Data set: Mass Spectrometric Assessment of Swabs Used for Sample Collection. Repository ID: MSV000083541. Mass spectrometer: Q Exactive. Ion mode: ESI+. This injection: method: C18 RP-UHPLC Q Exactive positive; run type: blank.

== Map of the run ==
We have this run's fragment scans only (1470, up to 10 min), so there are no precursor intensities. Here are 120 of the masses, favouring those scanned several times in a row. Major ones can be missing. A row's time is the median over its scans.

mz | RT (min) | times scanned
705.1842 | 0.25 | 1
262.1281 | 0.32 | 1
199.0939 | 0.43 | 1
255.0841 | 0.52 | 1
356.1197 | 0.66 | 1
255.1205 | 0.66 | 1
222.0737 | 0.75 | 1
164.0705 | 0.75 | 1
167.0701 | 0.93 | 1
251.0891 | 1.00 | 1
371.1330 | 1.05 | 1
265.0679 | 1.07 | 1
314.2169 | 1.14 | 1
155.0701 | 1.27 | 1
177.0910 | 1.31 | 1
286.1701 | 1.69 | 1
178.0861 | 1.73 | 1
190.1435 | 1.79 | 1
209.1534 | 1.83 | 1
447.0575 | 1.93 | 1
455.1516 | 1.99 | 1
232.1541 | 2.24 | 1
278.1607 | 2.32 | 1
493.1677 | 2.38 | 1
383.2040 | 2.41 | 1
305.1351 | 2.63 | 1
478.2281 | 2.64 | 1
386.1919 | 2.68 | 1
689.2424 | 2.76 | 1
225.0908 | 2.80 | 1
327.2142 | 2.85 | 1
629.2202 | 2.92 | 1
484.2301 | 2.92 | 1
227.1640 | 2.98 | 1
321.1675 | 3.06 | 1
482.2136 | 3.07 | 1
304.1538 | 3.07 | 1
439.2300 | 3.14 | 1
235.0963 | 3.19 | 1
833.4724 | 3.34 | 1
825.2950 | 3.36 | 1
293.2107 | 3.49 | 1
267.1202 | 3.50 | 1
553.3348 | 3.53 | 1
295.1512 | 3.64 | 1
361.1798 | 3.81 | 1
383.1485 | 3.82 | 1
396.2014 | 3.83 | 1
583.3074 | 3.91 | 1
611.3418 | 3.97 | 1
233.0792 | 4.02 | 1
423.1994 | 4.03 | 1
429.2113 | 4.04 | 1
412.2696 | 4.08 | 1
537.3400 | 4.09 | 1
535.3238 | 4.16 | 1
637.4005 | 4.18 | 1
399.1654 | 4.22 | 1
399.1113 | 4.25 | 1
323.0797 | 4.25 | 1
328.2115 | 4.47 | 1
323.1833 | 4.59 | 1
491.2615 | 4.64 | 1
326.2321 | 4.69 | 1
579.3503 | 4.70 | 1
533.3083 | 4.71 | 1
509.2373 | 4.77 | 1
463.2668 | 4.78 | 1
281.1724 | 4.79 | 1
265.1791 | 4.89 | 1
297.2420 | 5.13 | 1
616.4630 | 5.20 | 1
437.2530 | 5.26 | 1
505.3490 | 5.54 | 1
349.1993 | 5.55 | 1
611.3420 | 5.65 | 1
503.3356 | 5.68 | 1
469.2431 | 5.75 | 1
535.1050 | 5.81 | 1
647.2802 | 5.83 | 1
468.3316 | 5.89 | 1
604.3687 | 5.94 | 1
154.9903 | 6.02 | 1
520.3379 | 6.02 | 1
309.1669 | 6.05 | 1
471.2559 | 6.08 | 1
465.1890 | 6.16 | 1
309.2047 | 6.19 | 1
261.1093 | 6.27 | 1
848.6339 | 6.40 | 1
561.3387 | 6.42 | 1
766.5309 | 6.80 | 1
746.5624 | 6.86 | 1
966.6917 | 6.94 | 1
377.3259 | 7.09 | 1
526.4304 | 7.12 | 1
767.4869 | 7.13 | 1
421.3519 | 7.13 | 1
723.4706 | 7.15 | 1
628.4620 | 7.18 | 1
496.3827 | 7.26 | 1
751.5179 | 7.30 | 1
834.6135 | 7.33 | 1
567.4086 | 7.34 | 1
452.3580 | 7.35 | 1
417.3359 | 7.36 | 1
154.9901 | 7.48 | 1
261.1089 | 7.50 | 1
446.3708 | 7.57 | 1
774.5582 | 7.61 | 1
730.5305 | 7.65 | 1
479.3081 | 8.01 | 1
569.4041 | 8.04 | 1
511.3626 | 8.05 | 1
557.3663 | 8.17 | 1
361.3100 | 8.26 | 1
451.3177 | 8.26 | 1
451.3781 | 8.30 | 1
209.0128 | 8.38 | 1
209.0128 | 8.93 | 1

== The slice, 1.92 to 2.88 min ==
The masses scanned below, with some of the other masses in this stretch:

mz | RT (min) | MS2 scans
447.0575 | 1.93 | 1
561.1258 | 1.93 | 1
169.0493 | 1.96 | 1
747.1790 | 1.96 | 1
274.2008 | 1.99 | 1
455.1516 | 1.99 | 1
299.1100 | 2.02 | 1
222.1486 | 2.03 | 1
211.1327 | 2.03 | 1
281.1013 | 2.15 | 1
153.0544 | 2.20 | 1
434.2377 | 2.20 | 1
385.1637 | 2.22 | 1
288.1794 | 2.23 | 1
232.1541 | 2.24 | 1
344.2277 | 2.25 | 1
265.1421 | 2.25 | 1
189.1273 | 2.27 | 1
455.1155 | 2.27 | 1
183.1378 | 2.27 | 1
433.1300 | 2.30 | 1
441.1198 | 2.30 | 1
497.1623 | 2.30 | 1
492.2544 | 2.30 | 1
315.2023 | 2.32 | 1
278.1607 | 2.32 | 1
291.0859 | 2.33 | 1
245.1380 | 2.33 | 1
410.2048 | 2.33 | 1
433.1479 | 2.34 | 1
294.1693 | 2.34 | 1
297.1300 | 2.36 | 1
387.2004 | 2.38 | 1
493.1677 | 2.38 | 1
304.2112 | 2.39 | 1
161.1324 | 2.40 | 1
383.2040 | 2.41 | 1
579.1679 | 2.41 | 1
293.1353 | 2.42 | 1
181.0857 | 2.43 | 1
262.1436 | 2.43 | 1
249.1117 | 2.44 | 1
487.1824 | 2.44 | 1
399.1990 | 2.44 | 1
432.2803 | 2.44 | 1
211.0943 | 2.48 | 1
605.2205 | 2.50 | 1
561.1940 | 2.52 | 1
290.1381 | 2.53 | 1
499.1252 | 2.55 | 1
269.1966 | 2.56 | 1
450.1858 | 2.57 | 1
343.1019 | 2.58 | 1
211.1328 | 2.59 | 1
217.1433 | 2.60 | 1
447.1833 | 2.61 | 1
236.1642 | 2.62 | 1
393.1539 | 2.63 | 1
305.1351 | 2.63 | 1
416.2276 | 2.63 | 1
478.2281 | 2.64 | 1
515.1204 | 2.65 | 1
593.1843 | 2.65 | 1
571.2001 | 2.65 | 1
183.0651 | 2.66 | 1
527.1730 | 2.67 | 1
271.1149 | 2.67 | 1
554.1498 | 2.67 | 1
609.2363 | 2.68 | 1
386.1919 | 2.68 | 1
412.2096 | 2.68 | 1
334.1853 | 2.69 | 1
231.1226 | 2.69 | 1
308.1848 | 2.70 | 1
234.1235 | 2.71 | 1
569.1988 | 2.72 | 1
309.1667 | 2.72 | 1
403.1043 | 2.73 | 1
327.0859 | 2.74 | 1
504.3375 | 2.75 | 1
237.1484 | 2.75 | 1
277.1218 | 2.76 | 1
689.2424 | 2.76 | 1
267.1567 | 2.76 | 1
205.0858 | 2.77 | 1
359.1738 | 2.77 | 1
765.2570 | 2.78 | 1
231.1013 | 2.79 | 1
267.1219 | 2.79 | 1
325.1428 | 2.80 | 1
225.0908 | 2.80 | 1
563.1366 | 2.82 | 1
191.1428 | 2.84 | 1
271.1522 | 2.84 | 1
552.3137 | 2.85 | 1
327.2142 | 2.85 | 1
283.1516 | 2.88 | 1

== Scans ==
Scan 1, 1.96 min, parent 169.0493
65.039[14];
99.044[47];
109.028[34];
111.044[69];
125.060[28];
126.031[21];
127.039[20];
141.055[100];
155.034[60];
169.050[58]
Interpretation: Assigned ions: 155.034 C7H7O4+, 141.055 C7H9O3+, 111.044 C6H7O2+. The ion is C8H9O4+.

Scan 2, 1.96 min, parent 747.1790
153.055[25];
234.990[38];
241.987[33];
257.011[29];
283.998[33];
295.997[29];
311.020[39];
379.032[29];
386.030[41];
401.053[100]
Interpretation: Small ions: 153.055 C8H9O3+. No formula scored well. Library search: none.

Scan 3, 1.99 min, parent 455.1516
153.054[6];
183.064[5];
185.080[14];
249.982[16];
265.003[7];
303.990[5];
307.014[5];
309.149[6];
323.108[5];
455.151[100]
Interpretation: Small ions: 153.054 C8H9O3+. No formula scored well. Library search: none.

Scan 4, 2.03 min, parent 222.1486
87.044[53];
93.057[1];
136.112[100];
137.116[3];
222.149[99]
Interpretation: Assigned ions: 136.112 C9H14N+, 87.044 C4H7O2+. The ion is C13H20NO2+.

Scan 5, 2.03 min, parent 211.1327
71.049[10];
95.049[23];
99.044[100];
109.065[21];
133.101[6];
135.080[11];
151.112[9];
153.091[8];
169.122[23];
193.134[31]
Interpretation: Fragment formulas: 99.044 C5H7O2+, 95.049 C6H7O+. The ion is C12H19O3+.

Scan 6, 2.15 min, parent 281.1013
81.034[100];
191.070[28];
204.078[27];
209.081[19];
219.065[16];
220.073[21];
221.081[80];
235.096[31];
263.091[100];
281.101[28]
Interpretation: Fragments: 263.091 C14H15O5+, 81.034 C5H5O+. The ion is C14H17O6+.

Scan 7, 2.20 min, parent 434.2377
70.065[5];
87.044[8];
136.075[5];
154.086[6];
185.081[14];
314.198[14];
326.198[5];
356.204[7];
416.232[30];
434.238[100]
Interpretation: Small ions: 136.075 C8H10NO+, 87.044 C4H7O2+, 70.065 C4H8N+. Possible markers: 136.075 (tyrosine immonium), 70.065 (proline immonium). No formula scored well. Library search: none.

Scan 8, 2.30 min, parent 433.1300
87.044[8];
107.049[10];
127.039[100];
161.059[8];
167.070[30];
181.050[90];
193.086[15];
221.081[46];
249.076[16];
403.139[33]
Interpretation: Small ions: 127.039 C6H7O3+, 107.049 C7H7O+, 87.044 C4H7O2+. Tentative formulas, best first: C14H29N2O9S2+ 0.14. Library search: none.

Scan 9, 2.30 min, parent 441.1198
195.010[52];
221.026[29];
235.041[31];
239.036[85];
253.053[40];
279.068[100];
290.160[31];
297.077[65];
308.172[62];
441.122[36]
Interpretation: Precursor loses C6H10O5 to 279.068. No formula scored well. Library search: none.

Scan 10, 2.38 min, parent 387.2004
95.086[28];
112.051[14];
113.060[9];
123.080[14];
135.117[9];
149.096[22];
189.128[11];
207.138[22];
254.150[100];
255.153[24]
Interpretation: Precursor loses C6H12O6 to 207.138. Small ions: 149.096 C10H13O+, 135.117 C10H15+, 123.080 C8H11O+, 112.051 C4H6N3O+, 95.086 C7H11+. No formula scored well. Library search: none.

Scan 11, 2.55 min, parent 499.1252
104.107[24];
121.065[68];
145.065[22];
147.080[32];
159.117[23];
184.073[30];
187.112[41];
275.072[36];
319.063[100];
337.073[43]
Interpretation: Precursor loses C6H10O5 to 337.073, C6H12O6 to 319.063. Small ions: 159.117 C12H15+, 121.065 C8H9O+, 104.107 C5H14NO+. Possible markers: 104.107 (choline). Tentative formulas, best first: C21H24N4NaO7S+ 0.16. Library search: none.

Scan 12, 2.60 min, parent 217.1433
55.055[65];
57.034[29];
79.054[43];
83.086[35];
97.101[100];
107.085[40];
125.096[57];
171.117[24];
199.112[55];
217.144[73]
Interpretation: The ion is C11H21O4+.

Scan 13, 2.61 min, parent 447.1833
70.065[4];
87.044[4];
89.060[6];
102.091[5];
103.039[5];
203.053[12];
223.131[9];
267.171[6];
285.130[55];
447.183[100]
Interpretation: Ion C18H32NaO11+, likely [M+Na]+ of C18H32O11; structure open.

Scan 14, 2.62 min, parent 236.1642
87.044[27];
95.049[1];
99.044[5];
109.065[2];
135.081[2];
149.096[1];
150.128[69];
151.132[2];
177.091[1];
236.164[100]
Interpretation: The ion is C14H22NO2+.

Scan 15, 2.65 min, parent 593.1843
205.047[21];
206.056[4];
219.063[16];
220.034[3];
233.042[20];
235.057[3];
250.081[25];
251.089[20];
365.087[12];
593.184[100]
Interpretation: Fragments: 251.089 C11H16NaO5+, 205.047 C9H10NaO4+. Ion C26H34NaO14+, likely [M+Na]+ of C26H34O14; structure open.
Ranked candidates for C26H34O14 [M+Na]+:
COc1cc(C(=O)OCC2OC(Oc3c(OC)cc(CC(O)CO)cc3OC)C(O)C(O)C2O)cc(OC)c1O (in silico): 11%
not listed: 89%

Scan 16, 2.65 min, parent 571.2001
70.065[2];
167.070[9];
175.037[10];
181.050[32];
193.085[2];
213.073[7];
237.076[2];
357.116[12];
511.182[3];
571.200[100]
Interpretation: Fragment formulas: 357.116 C14H22NaO9+, 181.050 C9H9O4+. Ion C24H36NaO14+, likely [M+Na]+ of C24H36O14; structure open.

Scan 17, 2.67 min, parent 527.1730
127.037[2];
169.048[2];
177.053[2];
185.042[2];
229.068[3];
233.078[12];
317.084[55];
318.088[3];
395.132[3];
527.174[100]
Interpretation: Assigned product ions: 395.132 C17H24NaO9+, 317.084 C11H18NaO9+, 233.078 C11H14NaO4+, 229.068 C8H14NaO6+, 185.042 C6H10NaO5+, 127.037 C4H8NaO3+. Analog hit: 3-[4-(beta-D-Glucopyranosyloxy)-3,5-dimethoxyphenyl]-2-propen-1-yl beta-D-glucopyranoside | COc1cc(C=CCOC2OC(CO)C(O)C(O)C2O)cc(OC)c1OC1OC(CO)C(O)C(O)C1O | [M+Na]+ | delta -30.0106 | -CH2O. That gives C22H32O13 ([M+Na]+). The formula is firmer than the structure.

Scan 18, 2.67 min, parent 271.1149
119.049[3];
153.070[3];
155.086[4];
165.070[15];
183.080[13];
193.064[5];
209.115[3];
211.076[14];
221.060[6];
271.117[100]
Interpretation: Probably not a sample metabolite as such: calcium adduct ion, CaC11H23N2OS+.

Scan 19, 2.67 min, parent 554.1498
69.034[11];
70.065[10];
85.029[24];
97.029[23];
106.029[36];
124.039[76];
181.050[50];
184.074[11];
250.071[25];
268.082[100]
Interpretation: Assigned product ions: 268.082 C12H14NO6+, 181.050 C9H9O4+, 124.039 C6H6NO2+. Ion formula probably C24H28NO14+.

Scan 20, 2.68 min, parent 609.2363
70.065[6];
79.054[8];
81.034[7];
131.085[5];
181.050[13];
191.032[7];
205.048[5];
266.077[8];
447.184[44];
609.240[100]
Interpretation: Precursor loses C6H10O5 to 447.184. Small ions: 131.085 C10H11+, 81.034 C5H5O+, 79.054 C6H7+, 70.065 C4H8N+. No formula scored well. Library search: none.

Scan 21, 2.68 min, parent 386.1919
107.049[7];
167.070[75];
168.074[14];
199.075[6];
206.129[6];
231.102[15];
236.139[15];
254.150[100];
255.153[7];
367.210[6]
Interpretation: Fragment formulas: 254.150 C12H20N3O3+, 236.139 C12H18N3O2+, 167.070 C9H11O3+. Ion C17H28N3O7+, likely [M+H]+ of C17H27N3O7; structure open.

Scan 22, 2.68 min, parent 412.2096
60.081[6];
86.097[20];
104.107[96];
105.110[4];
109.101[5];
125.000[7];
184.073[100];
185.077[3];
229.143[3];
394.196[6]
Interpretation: Assigned product ions: 184.073 C5H15NO4P+, 104.107 C5H14NO+, 86.097 C5H12N+. A weak lead: LPC 9:1;O, C17H34NO8P, [M+H]+.

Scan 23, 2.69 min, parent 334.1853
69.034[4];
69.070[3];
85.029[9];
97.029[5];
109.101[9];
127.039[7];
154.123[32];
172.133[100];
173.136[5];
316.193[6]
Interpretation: Precursor loses C6H10O5 to 172.133, C6H12O6 to 154.123. Fragments: 172.133 C9H18NO2+, 154.123 C9H16NO+, 109.101 C8H13+, 85.029 C4H5O2+. Ion C15H28NO7+, likely [M+H]+ of C15H27NO7; structure open.

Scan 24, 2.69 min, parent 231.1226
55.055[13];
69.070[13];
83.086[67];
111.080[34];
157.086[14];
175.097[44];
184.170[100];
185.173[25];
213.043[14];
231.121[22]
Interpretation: Precursor loses C6H10O5 to 69.070. Assigned product ions: 175.097 C8H15O4+, 111.080 C7H11O+, 83.086 C6H11+. The ion is C11H19O5+.
Ranked candidates for C11H18O5 [M+H]+:
8-(oxiran-2-ylmethoxy)-8-oxooctanoic acid, O=C(O)CCCCCCC(=O)OCC1CO1: 22%
not listed: 78%

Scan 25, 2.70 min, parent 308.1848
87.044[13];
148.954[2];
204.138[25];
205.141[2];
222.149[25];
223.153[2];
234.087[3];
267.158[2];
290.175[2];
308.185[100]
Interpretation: Ion formula probably C17H26NO4+. This spectrum alone may not be enough to confirm it.

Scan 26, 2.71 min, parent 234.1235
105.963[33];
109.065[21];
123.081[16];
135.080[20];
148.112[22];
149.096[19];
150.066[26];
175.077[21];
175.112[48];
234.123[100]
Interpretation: Small ions: 149.096 C10H13O+, 148.112 C10H14N+, 135.080 C9H11O+, 123.081 C8H11O+, 109.065 C7H9O+. No formula scored well. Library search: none.

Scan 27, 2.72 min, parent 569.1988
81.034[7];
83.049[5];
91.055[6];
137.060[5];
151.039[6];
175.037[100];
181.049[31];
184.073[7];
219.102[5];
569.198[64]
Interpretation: Small ions: 91.055 C7H7+, 81.034 C5H5O+. No formula scored well. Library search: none.

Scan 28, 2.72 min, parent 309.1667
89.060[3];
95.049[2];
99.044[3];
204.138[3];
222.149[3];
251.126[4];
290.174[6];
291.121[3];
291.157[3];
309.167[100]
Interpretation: Precursor loses H2O to 291.157. Small ions: 99.044 C5H7O2+, 95.049 C6H7O+, 89.060 C4H9O2+. Possible markers: 89.060 (polyethylene glycol unit). No formula scored well. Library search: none.

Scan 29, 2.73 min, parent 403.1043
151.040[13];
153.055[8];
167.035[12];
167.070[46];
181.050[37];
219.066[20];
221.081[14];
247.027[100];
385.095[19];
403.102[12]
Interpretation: Precursor loses H2O to 385.095. Small ions: 153.055 C8H9O3+. Tentative formulas, best first: C11H24N4O8PS+ 0.12. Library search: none.

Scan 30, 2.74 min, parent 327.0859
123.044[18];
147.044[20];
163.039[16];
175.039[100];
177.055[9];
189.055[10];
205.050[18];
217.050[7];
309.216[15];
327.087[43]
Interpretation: Assigned ions: 205.050 C11H9O4+, 189.055 C11H9O3+, 175.039 C10H7O3+, 163.039 C9H7O3+, 147.044 C9H7O2+, 123.044 C7H7O2+. The ion is C18H15O6+. Likely class: Flavonoids.

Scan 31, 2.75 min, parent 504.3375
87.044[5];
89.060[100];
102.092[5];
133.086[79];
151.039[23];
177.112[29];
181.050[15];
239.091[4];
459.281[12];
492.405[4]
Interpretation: Precursor loses C2H7N to 459.281. Tentatively CCOCCOCCOCCOCCOCCOCCOCCOCCOCCOCCO (C22H46O11, [M+NH4]+). Likely class: Organooxygen compounds.
Ranked candidates for C22H46O11 [M+NH4]+:
CCOCCOCCOCCOCCOCCOCCOCCOCCOCCOCCO: 61%
OCCOCCOCCOCCOCCCCOCCOCCOCCOCCOCCO: 3%
not listed: 36%

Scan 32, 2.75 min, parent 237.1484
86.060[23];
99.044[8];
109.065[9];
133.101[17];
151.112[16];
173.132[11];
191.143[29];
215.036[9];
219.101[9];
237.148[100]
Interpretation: Precursor loses CH2O2 to 191.143, CH2O2 + H2O to 173.132. Fragments: 191.143 C13H19O+, 173.132 C13H17+, 151.112 C10H15O+, 133.101 C10H13+, 109.065 C7H9O+, 99.044 C5H7O2+. Ion C14H21O3+, likely [M+H]+ of C14H20O3; structure open.

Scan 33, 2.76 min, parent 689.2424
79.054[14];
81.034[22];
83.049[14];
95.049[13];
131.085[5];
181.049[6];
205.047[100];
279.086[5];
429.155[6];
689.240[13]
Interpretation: Small ions: 131.085 C10H11+, 95.049 C6H7O+, 83.049 C5H7O+, 81.034 C5H5O+, 79.054 C6H7+. Tentative formulas, best first: C32H42NaO15+ 0.14. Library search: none.

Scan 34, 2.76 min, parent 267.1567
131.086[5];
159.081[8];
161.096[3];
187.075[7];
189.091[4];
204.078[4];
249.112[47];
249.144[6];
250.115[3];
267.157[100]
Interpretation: No formula scored well. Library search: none.

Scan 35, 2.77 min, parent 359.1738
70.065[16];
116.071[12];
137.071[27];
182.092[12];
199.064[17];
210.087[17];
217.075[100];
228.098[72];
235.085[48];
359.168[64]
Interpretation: Likely metal adduct ion. A better scan would help confirm this.

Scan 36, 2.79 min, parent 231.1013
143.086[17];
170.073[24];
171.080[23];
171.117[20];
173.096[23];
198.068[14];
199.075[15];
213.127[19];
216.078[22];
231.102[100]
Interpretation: Fragment formulas: 173.096 C12H13O+, 171.080 C12H11O+, 143.086 C11H11+. The ion is C14H15O3+.

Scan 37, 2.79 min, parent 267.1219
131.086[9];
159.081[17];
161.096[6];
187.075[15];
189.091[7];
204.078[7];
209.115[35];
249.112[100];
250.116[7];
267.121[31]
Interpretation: Peaks explained: 249.112 C14H17O4+, 187.075 C12H11O2+, 159.081 C11H11O+. Ion C14H19O5+, likely [M+H]+ of C14H18O5; structure open.

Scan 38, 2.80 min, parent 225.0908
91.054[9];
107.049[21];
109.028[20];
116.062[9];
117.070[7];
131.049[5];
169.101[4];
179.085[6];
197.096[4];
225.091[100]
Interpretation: Peaks explained: 179.085 C14H11+, 131.049 C9H7O+, 117.070 C9H9+, 109.028 C6H5O2+, 107.049 C7H7O+, 91.054 C7H7+. The ion is C15H13O2+.

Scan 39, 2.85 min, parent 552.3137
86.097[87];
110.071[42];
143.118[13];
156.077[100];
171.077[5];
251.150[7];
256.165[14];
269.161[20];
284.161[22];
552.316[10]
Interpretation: Fragments: 156.077 C6H10N3O2+, 86.097 C5H12N+. The ion is C25H42N7O7+. Likely class: Polypeptides.

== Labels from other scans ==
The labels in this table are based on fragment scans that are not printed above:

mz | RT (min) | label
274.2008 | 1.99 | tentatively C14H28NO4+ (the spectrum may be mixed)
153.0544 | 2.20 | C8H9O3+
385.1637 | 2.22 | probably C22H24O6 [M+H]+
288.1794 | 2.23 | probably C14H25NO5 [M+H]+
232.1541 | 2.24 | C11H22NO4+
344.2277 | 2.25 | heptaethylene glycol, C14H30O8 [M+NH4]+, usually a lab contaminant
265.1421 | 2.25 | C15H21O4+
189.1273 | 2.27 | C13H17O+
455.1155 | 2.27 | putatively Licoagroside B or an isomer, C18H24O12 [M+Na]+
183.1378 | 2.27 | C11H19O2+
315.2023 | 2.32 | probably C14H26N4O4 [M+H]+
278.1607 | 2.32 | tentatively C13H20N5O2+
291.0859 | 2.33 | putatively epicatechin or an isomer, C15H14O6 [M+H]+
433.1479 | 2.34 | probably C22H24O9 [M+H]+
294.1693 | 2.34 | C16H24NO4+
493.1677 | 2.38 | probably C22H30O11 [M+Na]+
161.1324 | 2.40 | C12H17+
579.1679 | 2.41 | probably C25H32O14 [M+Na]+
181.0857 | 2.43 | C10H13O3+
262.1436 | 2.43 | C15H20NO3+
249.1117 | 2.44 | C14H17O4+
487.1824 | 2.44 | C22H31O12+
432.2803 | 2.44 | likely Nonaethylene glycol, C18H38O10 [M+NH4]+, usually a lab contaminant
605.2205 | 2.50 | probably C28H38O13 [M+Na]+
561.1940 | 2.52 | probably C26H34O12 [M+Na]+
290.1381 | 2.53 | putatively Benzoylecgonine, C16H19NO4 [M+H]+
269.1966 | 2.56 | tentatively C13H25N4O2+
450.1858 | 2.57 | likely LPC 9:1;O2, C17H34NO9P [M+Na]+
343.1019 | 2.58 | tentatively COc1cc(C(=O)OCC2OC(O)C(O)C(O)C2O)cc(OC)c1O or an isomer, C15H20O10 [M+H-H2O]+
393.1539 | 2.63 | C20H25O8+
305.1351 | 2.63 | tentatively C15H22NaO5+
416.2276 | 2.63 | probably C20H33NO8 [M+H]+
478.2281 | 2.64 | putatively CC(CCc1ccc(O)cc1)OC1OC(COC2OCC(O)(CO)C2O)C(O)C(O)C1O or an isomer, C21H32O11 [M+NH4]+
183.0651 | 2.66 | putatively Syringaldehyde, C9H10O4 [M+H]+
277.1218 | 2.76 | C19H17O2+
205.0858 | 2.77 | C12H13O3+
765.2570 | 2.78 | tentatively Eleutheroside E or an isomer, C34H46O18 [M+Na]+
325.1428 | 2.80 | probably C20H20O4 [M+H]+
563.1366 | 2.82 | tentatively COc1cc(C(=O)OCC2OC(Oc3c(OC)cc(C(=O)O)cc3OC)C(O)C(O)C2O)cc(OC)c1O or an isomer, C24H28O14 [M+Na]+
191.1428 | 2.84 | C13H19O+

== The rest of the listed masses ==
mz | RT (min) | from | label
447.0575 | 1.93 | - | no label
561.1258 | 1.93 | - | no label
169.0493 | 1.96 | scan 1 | C8H9O4+
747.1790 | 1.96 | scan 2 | no label
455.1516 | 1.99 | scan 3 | no label
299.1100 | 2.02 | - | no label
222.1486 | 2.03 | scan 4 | C13H20NO2+
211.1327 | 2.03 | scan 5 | C12H19O3+
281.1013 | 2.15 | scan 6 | C14H17O6+
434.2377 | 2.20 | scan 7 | no label
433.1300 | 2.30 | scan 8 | no label
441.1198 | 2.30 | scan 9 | no label
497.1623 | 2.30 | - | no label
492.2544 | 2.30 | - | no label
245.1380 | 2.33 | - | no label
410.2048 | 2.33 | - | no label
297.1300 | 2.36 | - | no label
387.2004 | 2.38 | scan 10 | no label
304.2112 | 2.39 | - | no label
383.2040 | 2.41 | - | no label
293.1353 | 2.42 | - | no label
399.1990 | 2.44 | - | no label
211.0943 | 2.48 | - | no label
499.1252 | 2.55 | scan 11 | no label
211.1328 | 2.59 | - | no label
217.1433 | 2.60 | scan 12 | C11H21O4+
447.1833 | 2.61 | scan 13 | probably C18H32O11 [M+Na]+
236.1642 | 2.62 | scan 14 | C14H22NO2+
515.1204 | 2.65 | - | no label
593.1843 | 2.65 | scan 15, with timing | probably C26H34O14 [M+Na]+, though it may just be [M+2Na-H]+ of the molecule that gives 571.2001 (C24H36O14)
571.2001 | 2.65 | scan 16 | probably C24H36O14 [M+Na]+
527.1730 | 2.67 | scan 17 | probably C22H32O13 [M+Na]+
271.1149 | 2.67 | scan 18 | probably a calcium adduct ion
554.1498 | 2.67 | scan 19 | tentatively C24H28NO14+
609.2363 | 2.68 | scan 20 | no label
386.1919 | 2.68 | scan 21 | probably C17H27N3O7 [M+H]+
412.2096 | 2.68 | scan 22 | tentatively LPC 9:1;O, C17H34NO8P [M+H]+
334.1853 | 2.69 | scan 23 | probably C15H27NO7 [M+H]+
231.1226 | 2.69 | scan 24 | C11H19O5+
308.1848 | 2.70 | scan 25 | tentatively C17H26NO4+
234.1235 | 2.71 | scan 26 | no label
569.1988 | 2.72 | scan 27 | no label
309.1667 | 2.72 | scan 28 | no label
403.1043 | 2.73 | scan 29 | no label
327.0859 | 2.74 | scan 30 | C18H15O6+
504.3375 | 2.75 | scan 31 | tentatively CCOCCOCCOCCOCCOCCOCCOCCOCCOCCOCCO, C22H46O11 [M+NH4]+, usually a lab contaminant
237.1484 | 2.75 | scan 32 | probably C14H20O3 [M+H]+
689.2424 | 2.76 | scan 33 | no label
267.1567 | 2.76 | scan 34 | no label
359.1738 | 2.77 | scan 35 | probably a metal adduct ion
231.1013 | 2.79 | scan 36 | C14H15O3+
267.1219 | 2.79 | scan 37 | probably C14H18O5 [M+H]+
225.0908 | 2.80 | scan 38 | C15H13O2+
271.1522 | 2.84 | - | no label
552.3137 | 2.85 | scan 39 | C25H42N7O7+
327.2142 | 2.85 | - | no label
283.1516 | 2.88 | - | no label